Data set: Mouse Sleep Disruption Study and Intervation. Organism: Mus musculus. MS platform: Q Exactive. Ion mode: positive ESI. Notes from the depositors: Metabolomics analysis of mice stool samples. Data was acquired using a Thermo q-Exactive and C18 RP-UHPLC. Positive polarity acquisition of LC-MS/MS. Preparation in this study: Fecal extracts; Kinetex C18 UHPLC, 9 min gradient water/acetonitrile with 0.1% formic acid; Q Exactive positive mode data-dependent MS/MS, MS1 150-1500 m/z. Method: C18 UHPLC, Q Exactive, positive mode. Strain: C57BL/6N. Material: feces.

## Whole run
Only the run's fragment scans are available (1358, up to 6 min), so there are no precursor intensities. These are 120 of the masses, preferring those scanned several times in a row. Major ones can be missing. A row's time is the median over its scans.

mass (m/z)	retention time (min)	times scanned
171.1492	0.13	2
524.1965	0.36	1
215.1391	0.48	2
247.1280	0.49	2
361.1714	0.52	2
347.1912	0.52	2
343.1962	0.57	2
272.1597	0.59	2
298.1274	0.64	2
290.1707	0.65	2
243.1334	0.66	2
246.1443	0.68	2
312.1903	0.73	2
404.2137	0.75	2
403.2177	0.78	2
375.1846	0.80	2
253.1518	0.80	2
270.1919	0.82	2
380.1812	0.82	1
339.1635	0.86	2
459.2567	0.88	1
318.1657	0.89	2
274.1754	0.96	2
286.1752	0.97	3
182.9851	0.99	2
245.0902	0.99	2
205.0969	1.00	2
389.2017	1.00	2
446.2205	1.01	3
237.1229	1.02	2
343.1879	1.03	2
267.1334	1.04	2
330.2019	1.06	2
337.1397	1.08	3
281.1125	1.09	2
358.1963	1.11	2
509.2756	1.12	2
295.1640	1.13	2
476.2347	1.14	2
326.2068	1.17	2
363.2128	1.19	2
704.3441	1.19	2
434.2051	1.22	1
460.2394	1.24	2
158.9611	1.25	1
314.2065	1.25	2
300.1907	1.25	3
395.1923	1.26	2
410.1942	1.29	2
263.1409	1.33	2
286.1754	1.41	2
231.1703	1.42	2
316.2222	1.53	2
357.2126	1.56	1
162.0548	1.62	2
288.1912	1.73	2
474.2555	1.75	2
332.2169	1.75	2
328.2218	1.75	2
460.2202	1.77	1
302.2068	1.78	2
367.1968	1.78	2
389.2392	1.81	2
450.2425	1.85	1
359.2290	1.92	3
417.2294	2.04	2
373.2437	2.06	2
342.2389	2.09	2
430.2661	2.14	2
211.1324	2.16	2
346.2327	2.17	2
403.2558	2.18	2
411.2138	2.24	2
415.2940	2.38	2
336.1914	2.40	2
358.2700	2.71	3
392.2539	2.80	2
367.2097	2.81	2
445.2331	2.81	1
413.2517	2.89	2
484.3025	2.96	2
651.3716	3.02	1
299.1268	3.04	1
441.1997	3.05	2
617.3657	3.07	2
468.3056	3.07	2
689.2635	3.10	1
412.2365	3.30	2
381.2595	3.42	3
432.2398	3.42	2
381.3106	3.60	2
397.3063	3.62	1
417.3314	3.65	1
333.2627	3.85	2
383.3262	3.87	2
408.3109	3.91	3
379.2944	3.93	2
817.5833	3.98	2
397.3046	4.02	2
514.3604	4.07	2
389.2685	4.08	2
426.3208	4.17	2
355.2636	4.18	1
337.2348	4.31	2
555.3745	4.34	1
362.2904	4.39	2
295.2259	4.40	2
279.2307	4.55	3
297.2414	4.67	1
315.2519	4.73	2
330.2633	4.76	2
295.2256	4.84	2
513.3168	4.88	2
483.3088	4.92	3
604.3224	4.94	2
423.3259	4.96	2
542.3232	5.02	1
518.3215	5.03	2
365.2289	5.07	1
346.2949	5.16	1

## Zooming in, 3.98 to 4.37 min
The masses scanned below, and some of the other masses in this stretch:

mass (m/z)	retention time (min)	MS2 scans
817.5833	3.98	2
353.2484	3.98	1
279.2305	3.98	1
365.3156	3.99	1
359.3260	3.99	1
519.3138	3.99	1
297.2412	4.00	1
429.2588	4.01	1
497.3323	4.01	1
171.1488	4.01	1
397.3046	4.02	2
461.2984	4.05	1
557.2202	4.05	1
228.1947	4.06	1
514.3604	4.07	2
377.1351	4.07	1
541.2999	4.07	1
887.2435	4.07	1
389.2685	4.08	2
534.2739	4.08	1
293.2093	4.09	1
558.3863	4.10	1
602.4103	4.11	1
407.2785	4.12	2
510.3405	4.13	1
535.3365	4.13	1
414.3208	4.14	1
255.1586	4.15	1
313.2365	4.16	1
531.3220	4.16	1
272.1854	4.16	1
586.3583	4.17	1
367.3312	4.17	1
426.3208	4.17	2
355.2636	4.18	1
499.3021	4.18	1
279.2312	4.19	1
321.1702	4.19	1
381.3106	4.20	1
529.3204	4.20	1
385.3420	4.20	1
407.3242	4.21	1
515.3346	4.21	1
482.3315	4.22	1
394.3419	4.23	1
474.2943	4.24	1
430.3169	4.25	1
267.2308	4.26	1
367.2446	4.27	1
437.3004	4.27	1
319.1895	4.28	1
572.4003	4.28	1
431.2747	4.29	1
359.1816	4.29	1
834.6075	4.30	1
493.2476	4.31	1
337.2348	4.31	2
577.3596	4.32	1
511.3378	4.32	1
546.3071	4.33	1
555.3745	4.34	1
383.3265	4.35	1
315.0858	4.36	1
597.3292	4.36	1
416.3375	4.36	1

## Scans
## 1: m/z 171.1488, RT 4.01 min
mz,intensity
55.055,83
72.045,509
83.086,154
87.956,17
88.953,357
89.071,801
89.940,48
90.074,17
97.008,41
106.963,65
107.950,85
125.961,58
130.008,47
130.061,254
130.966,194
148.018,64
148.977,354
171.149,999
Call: The ion is C9H19N2O+.
Structure candidates for C9H18N2O [M+H]+, most likely first: 3-Cyclohexyl-1,1-dimethylurea, CN(C)C(=O)NC1CCCCC1 (0.37); not listed (0.63)
Peak assignments: 55.055 C4H7+; 72.045 C3H6NO+; 83.086 C6H11+; 89.071 C3H9N2O+; 171.149 C9H19N2O+ (precursor)

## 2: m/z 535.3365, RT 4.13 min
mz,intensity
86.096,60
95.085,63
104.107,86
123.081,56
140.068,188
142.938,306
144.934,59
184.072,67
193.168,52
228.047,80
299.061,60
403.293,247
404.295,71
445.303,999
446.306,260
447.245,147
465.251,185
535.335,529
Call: Neutral losses: C5H8O4 to 403.293. By mass alone: 104.107 C5H14NO+, 95.085 C7H11+, 86.096 C5H12N+.

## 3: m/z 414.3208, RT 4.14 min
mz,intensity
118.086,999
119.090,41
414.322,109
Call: C23H44NO5+; most likely C23H43NO5 as [M+H]+. No structure assigned. Likely class: Fatty Acyls. This scan alone may not settle the call.
Peak assignments: 118.086 C5H12NO2+; 414.322 C23H44NO5+ (precursor)

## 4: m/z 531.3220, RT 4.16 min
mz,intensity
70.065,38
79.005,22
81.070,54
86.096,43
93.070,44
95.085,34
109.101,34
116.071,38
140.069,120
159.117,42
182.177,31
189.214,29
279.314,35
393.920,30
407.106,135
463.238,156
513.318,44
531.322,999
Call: By mass alone: 159.117 C12H15+, 116.071 C5H10NO2+, 109.101 C8H13+, 95.085 C7H11+, 93.070 C7H9+, 86.096 C5H12N+, 81.070 C6H9+, 70.065 C4H8N+. Often a marker: 86.096 (leucine or isoleucine immonium), 70.065 (proline immonium); isomers are possible.

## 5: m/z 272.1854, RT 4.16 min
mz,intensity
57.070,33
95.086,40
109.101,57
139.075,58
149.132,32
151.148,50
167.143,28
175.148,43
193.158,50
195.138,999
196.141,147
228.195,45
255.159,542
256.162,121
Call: The ion is C14H26NO4+.
Peak assignments: 95.086 C7H11+; 109.101 C8H13+; 139.075 C8H11O2+; 151.148 C11H19+; 175.148 C13H19+; 193.158 C13H21O+; 195.138 C12H19O2+; 228.195 C13H26NO2+; 255.159 C14H23O4+

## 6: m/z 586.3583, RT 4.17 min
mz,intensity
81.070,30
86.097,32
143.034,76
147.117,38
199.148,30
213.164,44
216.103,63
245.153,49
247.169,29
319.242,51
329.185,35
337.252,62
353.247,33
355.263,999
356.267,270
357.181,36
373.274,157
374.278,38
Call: C30H52NO10+; most likely C30H48O10 as [M+NH4]+. No structure assigned. Some main peaks are unassigned, so the spectrum may be mixed.

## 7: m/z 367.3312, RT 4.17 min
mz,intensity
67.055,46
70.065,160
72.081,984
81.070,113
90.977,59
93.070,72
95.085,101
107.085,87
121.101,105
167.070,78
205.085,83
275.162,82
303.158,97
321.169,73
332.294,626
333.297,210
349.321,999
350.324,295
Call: The ion is C22H43N2O2+.
Peak assignments: 67.055 C5H7+; 70.065 C4H8N+; 72.081 C4H10N+; 81.070 C6H9+; 93.070 C7H9+; 95.085 C7H11+; 107.085 C8H11+; 121.101 C9H13+; 332.294 C22H38NO+; 349.321 C22H41N2O+

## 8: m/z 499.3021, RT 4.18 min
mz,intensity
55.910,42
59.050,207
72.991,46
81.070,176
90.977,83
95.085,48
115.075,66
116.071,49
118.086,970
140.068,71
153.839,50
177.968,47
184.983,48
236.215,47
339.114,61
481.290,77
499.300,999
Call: By mass alone: 118.086 C5H12NO2+, 116.071 C5H10NO2+, 81.070 C6H9+, 59.050 C3H7O+.

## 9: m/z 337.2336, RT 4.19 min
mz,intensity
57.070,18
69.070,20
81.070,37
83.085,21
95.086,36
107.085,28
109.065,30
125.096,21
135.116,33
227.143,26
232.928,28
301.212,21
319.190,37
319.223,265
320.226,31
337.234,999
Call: C18H34NaO4+; most likely C18H34O4 as [M+Na]+. No structure assigned.
Peak assignments: 57.070 C4H9+; 69.070 C5H9+; 81.070 C6H9+; 83.085 C6H11+; 95.086 C7H11+; 107.085 C8H11+; 109.065 C7H9O+; 125.096 C8H13O+; 135.116 C10H15+; 319.223 C18H32NaO3+; 337.234 C18H34NaO4+ (precursor)

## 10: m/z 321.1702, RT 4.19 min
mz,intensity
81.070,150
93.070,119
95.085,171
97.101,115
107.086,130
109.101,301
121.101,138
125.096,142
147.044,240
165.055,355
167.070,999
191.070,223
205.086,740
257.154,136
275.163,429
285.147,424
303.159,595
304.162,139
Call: The ion is C18H25O5+.
Peak assignments: 81.070 C6H9+; 93.070 C7H9+; 95.085 C7H11+; 97.101 C7H13+; 107.086 C8H11+; 109.101 C8H13+; 121.101 C9H13+; 125.096 C8H13O+; 147.044 C9H7O2+; 165.055 C9H9O3+; 167.070 C9H11O3+; 191.070 C11H11O3+; 205.086 C12H13O3+; 257.154 C17H21O2+; 275.163 C17H23O3+; 285.147 C18H21O3+; 303.159 C18H23O4+

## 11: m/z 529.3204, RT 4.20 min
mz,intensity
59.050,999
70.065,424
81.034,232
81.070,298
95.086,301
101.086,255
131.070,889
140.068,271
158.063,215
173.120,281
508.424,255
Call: By mass alone: 95.086 C7H11+, 81.070 C6H9+, 81.034 C5H5O+, 70.065 C4H8N+, 59.050 C3H7O+. Often a marker: 70.065 (proline immonium); isomers are possible.

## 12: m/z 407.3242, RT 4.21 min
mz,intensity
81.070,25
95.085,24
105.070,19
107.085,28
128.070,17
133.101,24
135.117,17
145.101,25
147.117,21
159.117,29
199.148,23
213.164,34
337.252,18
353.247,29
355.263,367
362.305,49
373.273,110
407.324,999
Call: Neutral losses: CH3NO to 362.305. By mass alone: 159.117 C12H15+, 147.117 C11H15+, 145.101 C11H13+, 133.101 C10H13+, 107.085 C8H11+, 105.070 C8H9+, 95.085 C7H11+, 81.070 C6H9+.

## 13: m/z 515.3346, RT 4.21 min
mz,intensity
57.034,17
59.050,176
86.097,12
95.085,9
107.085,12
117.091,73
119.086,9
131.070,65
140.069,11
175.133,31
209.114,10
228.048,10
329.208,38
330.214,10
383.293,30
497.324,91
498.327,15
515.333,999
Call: C29H48NaO6+; most likely C29H48O6 as [M+Na]+. No structure assigned.
Peak assignments: 57.034 C3H5O+; 59.050 C3H7O+; 95.085 C7H11+; 107.085 C8H11+; 117.091 C6H13O2+; 119.086 C9H11+; 131.070 C6H11O3+; 175.133 C9H19O3+; 209.114 C10H18NaO3+; 329.208 C19H30NaO3+; 497.324 C29H46NaO5+; 515.333 C29H48NaO6+ (precursor)

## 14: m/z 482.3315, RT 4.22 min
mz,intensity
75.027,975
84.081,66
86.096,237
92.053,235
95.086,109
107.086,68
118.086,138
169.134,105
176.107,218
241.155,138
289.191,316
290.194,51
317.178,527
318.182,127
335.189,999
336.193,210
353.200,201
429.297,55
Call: Tentative composition C27H48NO4S+. Likely class: Steroids and steroid derivatives.
Structure candidates for C27H47NO4S [M+H]+, most likely first: CSCCNC(=O)CCC(C)C1CCC2C3C(O)C(O)C4CC(O)CCC4(C)C3CCC12C (0.27); CSCCNC1CCC2(C)C(C1)CC(O)C1C2CC(O)C2(C)C(C(C)CCC(=O)O)CCC12 (0.19); CSCCNC(=O)CCC(C)C1CCC2C3C(O)CC4CC(O)CCC4(C)C3CC(O)C12C (0.04); not listed (0.50)
Peak assignments: 75.027 C3H7S+; 84.081 C5H10N+; 86.096 C5H12N+; 92.053 C3H10NS+; 95.086 C7H11+; 107.086 C8H11+; 118.086 C5H12NO2+; 176.107 C11H14NO+; 317.178 C16H29O4S+; 335.189 C19H29NO2S+•; 353.200 C19H31NO3S+•

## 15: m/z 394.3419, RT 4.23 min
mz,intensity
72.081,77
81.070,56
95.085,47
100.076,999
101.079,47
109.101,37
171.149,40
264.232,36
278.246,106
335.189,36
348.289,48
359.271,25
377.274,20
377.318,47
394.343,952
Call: C23H44N3O2+; most likely C23H43N3O2 as [M+H]+. No structure assigned.
Structure candidates for C23H43N3O2 [M+H]+, most likely first: CCCCCC=CCC=CCCCC(=O)NCCCCNCCCNC(C)=O (in silico) (0.15); not listed (0.85)
Peak assignments: 72.081 C4H10N+; 81.070 C6H9+; 95.085 C7H11+; 100.076 C5H10NO+; 278.246 C18H32NO+; 348.289 C22H38NO2+; 377.318 C23H41N2O2+; 394.343 C23H44N3O2+ (precursor)

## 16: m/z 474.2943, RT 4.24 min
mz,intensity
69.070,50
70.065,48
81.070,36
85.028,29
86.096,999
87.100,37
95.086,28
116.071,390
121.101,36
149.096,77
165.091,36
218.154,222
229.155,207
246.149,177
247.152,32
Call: The ion is C26H40N3O5+. Likely class: Carboxylic acids and derivatives.
Peak assignments: 69.070 C5H9+; 70.065 C4H8N+; 86.096 C5H12N+; 116.071 C5H10NO2+; 149.096 C10H13O+; 218.154 C14H20NO+; 229.155 C11H21N2O3+; 246.149 C15H20NO2+

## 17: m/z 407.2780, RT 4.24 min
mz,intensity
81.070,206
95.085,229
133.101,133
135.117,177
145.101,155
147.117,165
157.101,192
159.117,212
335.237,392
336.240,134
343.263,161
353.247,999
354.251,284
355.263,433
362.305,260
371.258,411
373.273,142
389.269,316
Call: C24H38O5, [M+H]+: CC(CCC(=O)O)C1CCC2C3C(=O)C(O)C4CC(O)CCC4(C)C3CCC12C or an isomer (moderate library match).
Peak assignments: 81.070 C6H9+; 95.085 C7H11+; 133.101 C10H13+; 135.117 C10H15+; 145.101 C11H13+; 147.117 C11H15+; 157.101 C12H13+; 159.117 C12H15+; 335.237 C24H31O+; 343.263 C23H35O2+; 353.247 C24H33O2+; 371.258 C24H35O3+; 389.269 C24H37O4+

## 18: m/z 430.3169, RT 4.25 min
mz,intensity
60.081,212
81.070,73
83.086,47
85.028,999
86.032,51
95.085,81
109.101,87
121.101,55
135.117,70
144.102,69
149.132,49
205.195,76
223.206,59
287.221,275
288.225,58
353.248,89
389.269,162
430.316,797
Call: Level 3: CAR 16:1;O2 | C23H43NO6 | [M+H]+.
Peak assignments: 60.081 C3H10N+; 81.070 C6H9+; 83.086 C6H11+; 85.028 C4H5O2+; 95.085 C7H11+; 109.101 C8H13+; 121.101 C9H13+; 135.117 C10H15+; 144.102 C7H14NO2+; 149.132 C11H17+; 205.195 C15H25+; 223.206 C15H27O+; 287.221 C16H31O4+; 430.316 C23H44NO6+ (precursor)

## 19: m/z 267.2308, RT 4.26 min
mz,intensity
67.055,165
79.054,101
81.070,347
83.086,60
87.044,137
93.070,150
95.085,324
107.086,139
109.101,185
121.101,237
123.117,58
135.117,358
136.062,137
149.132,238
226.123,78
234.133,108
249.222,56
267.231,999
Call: The ion is C17H31O2+.
Peak assignments: 67.055 C5H7+; 79.054 C6H7+; 81.070 C6H9+; 83.086 C6H11+; 87.044 C4H7O2+; 93.070 C7H9+; 95.085 C7H11+; 107.086 C8H11+; 109.101 C8H13+; 121.101 C9H13+; 123.117 C9H15+; 135.117 C10H15+; 149.132 C11H17+; 249.222 C17H29O+; 267.231 C17H31O2+ (precursor)

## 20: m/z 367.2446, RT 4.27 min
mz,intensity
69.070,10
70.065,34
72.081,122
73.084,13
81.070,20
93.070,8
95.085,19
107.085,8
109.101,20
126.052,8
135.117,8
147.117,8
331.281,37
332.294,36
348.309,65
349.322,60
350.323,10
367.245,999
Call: By mass alone: 147.117 C11H15+, 135.117 C10H15+, 109.101 C8H13+, 107.085 C8H11+, 95.085 C7H11+, 93.070 C7H9+, 81.070 C6H9+, 72.081 C4H10N+, 70.065 C4H8N+, 69.070 C5H9+. Often a marker: 70.065 (proline immonium); isomers are possible.

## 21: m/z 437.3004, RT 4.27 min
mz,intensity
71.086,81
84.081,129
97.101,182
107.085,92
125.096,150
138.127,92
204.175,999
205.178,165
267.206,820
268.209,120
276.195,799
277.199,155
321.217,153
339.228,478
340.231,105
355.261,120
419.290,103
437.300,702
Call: Tentative composition C24H41N2O5+.
Peak assignments: 71.086 C5H11+; 84.081 C5H10N+; 97.101 C7H13+; 107.085 C8H11+; 125.096 C8H13O+; 138.127 C9H16N+; 204.175 C14H22N+; 267.206 C15H27N2O2+; 276.195 C17H26NO2+; 321.217 C18H29N2O3+; 339.228 C18H31N2O4+; 419.290 C24H39N2O4+; 437.300 C24H41N2O5+ (precursor)

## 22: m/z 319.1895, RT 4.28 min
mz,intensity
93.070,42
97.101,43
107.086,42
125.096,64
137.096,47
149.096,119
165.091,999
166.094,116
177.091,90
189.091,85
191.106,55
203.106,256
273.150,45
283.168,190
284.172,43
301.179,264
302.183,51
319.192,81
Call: The ion is C19H27O4+.
Peak assignments: 93.070 C7H9+; 97.101 C7H13+; 107.086 C8H11+; 125.096 C8H13O+; 137.096 C9H13O+; 149.096 C10H13O+; 165.091 C10H13O2+; 177.091 C11H13O2+; 189.091 C12H13O2+; 191.106 C12H15O2+; 203.106 C13H15O2+; 283.168 C19H23O2+; 301.179 C19H25O3+; 319.192 C19H27O4+ (precursor)

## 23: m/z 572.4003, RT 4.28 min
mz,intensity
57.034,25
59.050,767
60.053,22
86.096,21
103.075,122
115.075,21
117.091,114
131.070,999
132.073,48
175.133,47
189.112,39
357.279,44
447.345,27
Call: C27H58NO11+; most likely C27H54O11 as [M+NH4]+. No structure assigned.
Structure candidates for C27H54O11 [M+NH4]+, most likely first: CC(O)COC(C)COC(C)COC(C)COC(C)COC(C)COC(C)COC(C)COC(C)C(=O)O (in silico) (0.10); CC(O)COC(C)COC(C)COC(C)C(=O)OC(C)COC(C)COC(C)COC(C)COC(C)CO (0.08); CC(O)COC(C)COC(C)COC(C)COC(C)COC(C)COC(C)COC(C)COCCC(=O)O (0.07); not listed (0.75)
Peak assignments: 59.050 C3H7O+; 103.075 C5H11O2+; 117.091 C6H13O2+; 131.070 C6H11O3+; 175.133 C9H19O3+

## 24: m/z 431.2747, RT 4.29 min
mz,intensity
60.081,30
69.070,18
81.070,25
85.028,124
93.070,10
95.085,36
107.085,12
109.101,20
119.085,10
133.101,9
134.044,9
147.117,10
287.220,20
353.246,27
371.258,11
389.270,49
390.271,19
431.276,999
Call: [M+Na]+ of C24H40O5; a weak lead is Muricholic acid, CC(CCC(=O)O)C1CCC2C3C(O)C(O)C4CC(O)CCC4(C)C3CCC12C or something close to it. This scan alone may not settle the call.
Structure candidates for C24H40O5 [M+Na]+, most likely first: Muricholic acid, CC(CCC(=O)O)C1CCC2C3C(O)C(O)C4CC(O)CCC4(C)C3CCC12C (0.09); 3alpha,11beta,12beta-Trihydroxy-5beta-cholan-24-oic Acid, CC(CCC(=O)O)C1CCC2C3CCC4CC(O)CCC4(C)C3C(O)C(O)C12C (0.05); 1,3,12-Trihydroxycholan-24-oic acid, CC(CCC(=O)O)C1CCC2C3CCC4CC(O)CC(O)C4(C)C3CC(O)C12C (0.04); not listed (0.82)
Peak assignments: 69.070 C5H9+; 81.070 C6H9+; 85.028 C4H5O2+; 93.070 C7H9+; 95.085 C7H11+; 107.085 C8H11+; 109.101 C8H13+; 119.085 C9H11+; 133.101 C10H13+; 147.117 C11H15+; 287.220 C16H31O4+; 371.258 C24H35O3+; 389.270 C24H37O4+; 431.276 C24H40NaO5+ (precursor)

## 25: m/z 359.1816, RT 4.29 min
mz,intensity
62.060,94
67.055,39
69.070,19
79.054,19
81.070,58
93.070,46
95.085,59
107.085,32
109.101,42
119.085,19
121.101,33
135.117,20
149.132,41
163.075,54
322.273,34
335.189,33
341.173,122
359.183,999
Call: C19H28NaO5+; most likely C19H28O5 as [M+Na]+. No structure assigned.
Peak assignments: 67.055 C5H7+; 69.070 C5H9+; 79.054 C6H7+; 81.070 C6H9+; 93.070 C7H9+; 95.085 C7H11+; 107.085 C8H11+; 109.101 C8H13+; 119.085 C9H11+; 121.101 C9H13+; 135.117 C10H15+; 149.132 C11H17+; 163.075 C10H11O2+; 341.173 C19H26NaO4+; 359.183 C19H28NaO5+ (precursor)

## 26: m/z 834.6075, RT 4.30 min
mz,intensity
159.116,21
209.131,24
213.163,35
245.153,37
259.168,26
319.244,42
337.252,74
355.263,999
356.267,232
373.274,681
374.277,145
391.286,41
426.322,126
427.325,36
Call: The ion is C48H84NO10+.
Peak assignments: 319.244 C24H31+; 337.252 C24H33O+; 355.263 C24H35O2+; 373.274 C24H37O3+; 391.286 C24H39O4+; 426.322 C24H44NO5+

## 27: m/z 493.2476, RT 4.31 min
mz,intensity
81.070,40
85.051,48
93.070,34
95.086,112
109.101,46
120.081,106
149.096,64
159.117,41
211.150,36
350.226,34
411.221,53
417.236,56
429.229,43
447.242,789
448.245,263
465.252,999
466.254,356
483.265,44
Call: Neutral losses: CO to 465.252, CH2O2 to 447.242. By mass alone: 120.081 C8H10N+, 95.086 C7H11+.

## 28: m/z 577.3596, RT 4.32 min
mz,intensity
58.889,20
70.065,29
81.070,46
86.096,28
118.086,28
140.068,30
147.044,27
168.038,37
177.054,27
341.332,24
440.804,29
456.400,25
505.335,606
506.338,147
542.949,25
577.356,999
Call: Elutes with scan 23, and the two masses fit one molecule, C27H54O11, as [M+NH4]+ there and [M+Na]+ here. So this ion is probably C27H54NaO11+.
Structure candidates for C27H54O11 [M+Na]+, most likely first: CCCCCCCCOCCOCCOCCOCCOCCOCCOCCOCCOCCC(=O)O (0.51); not listed (0.49)
Peak assignments: 81.070 C6H9+; 147.044 C9H7O2+; 177.054 C10H9O3+; 577.356 C27H54NaO11+ (precursor)

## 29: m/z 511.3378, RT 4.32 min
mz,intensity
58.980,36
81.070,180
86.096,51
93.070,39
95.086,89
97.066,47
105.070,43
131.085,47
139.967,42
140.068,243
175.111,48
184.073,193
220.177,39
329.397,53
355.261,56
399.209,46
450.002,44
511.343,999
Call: By mass alone: 131.085 C10H11+, 105.070 C8H9+, 97.066 C6H9O+, 95.086 C7H11+, 93.070 C7H9+, 86.096 C5H12N+, 81.070 C6H9+.

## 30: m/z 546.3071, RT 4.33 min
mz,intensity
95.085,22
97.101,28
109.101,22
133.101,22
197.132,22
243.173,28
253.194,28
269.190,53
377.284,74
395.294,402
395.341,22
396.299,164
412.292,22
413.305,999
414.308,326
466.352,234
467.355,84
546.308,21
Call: Tentative composition C27H48NO8S+. This scan alone may not settle the call.

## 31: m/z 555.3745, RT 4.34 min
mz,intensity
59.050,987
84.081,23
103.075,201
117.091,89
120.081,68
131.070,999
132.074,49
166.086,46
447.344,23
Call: Elutes with scan 23, and the two masses fit one molecule, C27H54O11, as [M+NH4]+ there and [M+H]+ here. The ion is then C27H55O11+.
Peak assignments: 59.050 C3H7O+; 117.091 C6H13O2+; 131.070 C6H11O3+

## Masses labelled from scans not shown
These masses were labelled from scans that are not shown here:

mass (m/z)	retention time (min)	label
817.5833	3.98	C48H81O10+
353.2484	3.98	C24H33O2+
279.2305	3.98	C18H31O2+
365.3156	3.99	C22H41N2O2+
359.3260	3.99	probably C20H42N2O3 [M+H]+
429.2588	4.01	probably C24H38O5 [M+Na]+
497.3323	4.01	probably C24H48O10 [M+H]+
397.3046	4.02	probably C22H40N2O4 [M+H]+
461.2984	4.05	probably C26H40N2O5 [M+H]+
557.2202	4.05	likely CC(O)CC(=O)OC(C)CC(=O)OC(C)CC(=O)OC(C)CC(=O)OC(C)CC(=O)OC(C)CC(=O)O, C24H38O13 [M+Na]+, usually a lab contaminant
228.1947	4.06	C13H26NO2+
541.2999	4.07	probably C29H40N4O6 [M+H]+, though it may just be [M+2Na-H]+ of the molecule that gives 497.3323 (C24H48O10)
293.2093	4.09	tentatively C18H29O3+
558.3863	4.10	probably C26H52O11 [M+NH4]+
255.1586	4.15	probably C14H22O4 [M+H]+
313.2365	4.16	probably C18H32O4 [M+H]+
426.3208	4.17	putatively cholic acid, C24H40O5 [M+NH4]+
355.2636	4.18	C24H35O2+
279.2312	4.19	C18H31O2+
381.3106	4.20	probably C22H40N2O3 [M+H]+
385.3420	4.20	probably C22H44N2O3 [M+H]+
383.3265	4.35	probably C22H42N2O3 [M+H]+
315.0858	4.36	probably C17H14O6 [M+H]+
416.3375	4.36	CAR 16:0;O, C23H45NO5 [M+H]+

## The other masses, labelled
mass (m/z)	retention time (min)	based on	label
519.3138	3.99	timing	probably [M+Na]+ of the molecule that gives 497.3323 (C24H48O10)
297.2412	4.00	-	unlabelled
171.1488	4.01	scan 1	C9H19N2O+
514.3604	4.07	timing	probably [M+NH4]+ of the molecule that gives 497.3323 (C24H48O10)
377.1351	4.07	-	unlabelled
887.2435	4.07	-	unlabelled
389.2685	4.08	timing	probably [M+H-H2O]+ of the molecule that gives 407.2785 (C24H38O5)
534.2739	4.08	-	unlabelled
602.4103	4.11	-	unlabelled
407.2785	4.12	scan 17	tentatively CC(CCC(=O)O)C1CCC2C3C(=O)C(O)C4CC(O)CCC4(C)C3CCC12C or an isomer, C24H38O5 [M+H]+
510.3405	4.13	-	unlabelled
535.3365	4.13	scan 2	unlabelled
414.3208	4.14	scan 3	probably C23H43NO5 [M+H]+
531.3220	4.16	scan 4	unlabelled
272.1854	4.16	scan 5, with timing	probably [M+NH4]+ of the molecule that gives 255.1586 (C14H22O4)
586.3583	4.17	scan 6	probably C30H48O10 [M+NH4]+ (the spectrum may be mixed)
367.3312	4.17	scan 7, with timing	probably [M+H-H2O]+ of the molecule that gives 385.3420 (C22H44N2O3)
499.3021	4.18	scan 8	unlabelled
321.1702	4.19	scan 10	C18H25O5+
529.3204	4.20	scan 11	unlabelled
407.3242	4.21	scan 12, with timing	probably [M+Na]+ of the molecule that gives 385.3420 (C22H44N2O3)
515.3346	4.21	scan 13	probably C29H48O6 [M+Na]+
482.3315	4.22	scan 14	tentatively C27H48NO4S+
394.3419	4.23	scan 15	probably C23H43N3O2 [M+H]+
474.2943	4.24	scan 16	C26H40N3O5+
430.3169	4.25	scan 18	CAR 16:1;O2, C23H43NO6 [M+H]+
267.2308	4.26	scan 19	C17H31O2+
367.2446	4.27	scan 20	unlabelled
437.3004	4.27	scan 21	tentatively C24H41N2O5+
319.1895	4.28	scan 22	C19H27O4+
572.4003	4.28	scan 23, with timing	probably [M+NH4]+ of the molecule that gives 555.3745 (C27H54O11)
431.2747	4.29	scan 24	tentatively Muricholic acid or an isomer, C24H40O5 [M+Na]+
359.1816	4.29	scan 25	probably C19H28O5 [M+Na]+
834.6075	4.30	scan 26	C48H84NO10+
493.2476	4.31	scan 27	unlabelled
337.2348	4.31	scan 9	probably C18H34O4 [M+Na]+
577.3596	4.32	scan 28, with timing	probably [M+Na]+ of the molecule that gives 555.3745 (C27H54O11)
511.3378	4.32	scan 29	unlabelled
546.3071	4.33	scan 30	tentatively C27H48NO8S+
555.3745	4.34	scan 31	probably C27H54O11 [M+H]+
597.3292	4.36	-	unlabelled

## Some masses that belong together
- At 4.01 min, 3 masses probably come from one molecule, C24H48O10: 497.3323 [M+H]+, 519.3138 [M+Na]+ and 514.3604 [M+NH4]+.
- At 4.12 min, 2 masses probably come from one molecule, tentatively CC(CCC(=O)O)C1CCC2C3C(=O)C(O)C4CC(O)CCC4(C)C3CCC12C or an isomer (C24H38O5): 407.2785 [M+H]+ and 389.2685 [M+H-H2O]+.
- At 4.15 min, 2 masses probably come from one molecule, C14H22O4: 255.1586 [M+H]+ and 272.1854 [M+NH4]+.
- At 4.20 min, 3 masses probably come from one molecule, C22H44N2O3: 385.3420 [M+H]+, 407.3242 [M+Na]+ and 367.3312 [M+H-H2O]+.
- At 4.34 min, 3 masses probably come from one molecule, C27H54O11: 555.3745 [M+H]+, 577.3596 [M+Na]+ and 572.4003 [M+NH4]+.